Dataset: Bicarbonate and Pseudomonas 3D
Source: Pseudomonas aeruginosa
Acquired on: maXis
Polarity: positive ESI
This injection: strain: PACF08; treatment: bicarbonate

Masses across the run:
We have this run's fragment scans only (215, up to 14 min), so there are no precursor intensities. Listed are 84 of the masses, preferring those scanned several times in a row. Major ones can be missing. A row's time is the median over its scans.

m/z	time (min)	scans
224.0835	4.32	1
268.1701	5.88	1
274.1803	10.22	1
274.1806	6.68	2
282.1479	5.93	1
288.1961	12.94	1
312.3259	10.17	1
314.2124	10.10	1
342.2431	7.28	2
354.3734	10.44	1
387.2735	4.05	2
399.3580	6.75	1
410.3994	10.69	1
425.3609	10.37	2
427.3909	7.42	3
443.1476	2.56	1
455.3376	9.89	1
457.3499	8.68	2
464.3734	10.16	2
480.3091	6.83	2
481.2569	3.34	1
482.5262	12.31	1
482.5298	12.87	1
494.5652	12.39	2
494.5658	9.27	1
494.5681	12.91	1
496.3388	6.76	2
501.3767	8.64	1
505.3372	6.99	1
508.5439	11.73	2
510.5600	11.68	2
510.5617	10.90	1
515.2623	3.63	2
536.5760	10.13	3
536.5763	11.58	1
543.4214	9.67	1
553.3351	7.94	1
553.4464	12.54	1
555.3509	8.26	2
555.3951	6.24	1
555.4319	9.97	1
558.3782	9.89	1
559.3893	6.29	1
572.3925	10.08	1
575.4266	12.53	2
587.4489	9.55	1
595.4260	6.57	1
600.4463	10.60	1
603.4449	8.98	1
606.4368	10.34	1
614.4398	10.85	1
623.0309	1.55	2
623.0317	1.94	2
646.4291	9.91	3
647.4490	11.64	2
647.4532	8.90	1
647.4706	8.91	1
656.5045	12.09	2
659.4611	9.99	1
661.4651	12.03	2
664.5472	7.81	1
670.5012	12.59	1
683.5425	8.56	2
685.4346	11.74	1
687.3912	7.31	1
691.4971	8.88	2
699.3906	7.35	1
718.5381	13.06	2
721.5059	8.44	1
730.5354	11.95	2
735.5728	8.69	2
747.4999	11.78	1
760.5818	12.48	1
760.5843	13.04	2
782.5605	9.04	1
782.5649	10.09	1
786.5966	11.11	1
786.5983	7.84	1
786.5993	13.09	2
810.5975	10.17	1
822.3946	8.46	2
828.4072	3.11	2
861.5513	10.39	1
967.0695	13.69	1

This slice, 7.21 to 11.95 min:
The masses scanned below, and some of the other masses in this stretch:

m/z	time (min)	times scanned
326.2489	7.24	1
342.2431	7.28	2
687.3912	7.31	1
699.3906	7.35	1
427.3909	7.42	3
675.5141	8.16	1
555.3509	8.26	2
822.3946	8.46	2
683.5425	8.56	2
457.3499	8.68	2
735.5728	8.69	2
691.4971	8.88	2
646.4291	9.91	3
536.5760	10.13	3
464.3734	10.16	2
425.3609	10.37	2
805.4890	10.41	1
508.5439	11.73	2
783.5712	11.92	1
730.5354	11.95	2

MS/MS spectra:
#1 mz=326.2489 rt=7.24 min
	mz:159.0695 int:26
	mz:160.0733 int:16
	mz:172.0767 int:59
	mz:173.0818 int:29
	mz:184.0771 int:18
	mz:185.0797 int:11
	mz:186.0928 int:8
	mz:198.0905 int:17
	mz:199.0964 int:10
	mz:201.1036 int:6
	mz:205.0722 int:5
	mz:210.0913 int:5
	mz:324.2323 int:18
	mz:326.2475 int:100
Composition C22H32NO+; not identified further. This scan alone may not settle the call.

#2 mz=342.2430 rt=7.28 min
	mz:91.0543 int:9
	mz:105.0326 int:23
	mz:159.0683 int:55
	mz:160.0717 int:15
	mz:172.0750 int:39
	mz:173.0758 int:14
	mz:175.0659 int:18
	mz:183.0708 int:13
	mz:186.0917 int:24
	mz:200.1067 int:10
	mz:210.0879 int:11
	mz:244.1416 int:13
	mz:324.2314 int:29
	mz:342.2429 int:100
Composition C22H32NO2+; not identified further. (p = 0.96).
Peak formulas, by exact mass: m/z 91.0543 C7H7+; m/z 105.0326 C7H5O+; m/z 159.0683 C10H9NO+•; m/z 172.0750 C11H10NO+; m/z 186.0917 C12H12NO+; m/z 200.1067 C13H14NO+; m/z 324.2314 C22H30NO+ (H2O lost); m/z 342.2429 precursor

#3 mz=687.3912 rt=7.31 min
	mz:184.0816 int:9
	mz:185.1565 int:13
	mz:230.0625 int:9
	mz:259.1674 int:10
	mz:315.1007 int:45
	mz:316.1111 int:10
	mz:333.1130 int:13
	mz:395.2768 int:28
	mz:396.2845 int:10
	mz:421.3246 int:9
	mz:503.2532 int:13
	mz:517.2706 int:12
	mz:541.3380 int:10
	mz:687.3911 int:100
Best ion formula, uncertain: C33H60NaO13+. This scan alone may not settle the call.

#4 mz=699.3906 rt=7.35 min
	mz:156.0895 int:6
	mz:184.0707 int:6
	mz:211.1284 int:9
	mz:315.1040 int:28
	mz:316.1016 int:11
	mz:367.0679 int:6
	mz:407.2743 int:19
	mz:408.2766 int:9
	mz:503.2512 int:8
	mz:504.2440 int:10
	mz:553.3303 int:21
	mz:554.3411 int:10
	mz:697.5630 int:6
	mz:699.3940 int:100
Ion C34H60NaO13+, likely [M+Na]+ of C34H60O13; structure open. (p = 0.92). Class: Fatty Acyls. This scan alone may not settle the call.
Ranked candidates for C34H60O13 [M+Na]+: 0.11 CCCCCCCC=CC(CC(=O)O)OC(=O)CC(CCCCCCC)OC1OC(C)C(O)C(O)C1OC1OC(C)C(O)C(O)C1O (in silico); 0.89 other
Peak formulas, by exact mass: m/z 315.1040 C12H20NaO8+; m/z 407.2743 C22H40NaO5+; m/z 503.2512 C24H39O11+; m/z 553.3303 C28H50NaO9+; m/z 699.3940 precursor

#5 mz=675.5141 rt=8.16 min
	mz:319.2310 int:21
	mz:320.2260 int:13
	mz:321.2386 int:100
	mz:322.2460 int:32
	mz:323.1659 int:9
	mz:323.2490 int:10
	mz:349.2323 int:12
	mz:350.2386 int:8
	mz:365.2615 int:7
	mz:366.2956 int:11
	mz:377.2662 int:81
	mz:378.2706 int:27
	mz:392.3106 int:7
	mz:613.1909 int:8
Candidate ion formulas, none certain: C36H71N2O9+ 0.14.

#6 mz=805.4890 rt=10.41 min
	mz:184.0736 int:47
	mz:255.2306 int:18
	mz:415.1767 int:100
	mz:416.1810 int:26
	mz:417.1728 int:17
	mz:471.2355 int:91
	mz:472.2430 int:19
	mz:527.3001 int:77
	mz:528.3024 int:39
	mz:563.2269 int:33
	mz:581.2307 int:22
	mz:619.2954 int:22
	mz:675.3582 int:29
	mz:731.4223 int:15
No annotation.

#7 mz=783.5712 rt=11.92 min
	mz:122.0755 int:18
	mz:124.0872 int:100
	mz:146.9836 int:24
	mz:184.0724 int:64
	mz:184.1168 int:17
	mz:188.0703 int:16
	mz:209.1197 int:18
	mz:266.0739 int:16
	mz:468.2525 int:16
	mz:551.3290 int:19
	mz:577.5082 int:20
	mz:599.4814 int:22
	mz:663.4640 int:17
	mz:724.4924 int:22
A weak lead: PC 36:4, C44H80NO8P, [M+H]+. What was isolated is the M+1 isotope of that ion. (p = 0.51)

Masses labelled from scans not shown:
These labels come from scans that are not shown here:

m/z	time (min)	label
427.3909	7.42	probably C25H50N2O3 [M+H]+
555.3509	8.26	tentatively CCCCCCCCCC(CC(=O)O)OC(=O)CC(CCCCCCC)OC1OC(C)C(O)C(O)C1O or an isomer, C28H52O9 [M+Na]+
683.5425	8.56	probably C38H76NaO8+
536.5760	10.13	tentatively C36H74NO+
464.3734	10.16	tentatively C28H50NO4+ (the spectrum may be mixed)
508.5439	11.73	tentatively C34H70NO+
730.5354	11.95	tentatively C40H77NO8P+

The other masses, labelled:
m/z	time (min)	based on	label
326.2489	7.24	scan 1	probably C22H32NO+
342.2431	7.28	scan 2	C22H32NO2+
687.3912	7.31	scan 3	tentatively C33H60NaO13+
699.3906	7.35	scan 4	probably C34H60O13 [M+Na]+
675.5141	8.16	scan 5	unlabelled
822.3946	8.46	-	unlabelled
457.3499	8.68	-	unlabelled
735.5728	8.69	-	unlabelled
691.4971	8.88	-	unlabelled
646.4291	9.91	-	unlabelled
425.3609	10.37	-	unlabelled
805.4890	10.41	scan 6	unlabelled
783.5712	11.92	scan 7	perhaps an isotope peak of C44H81NO8P+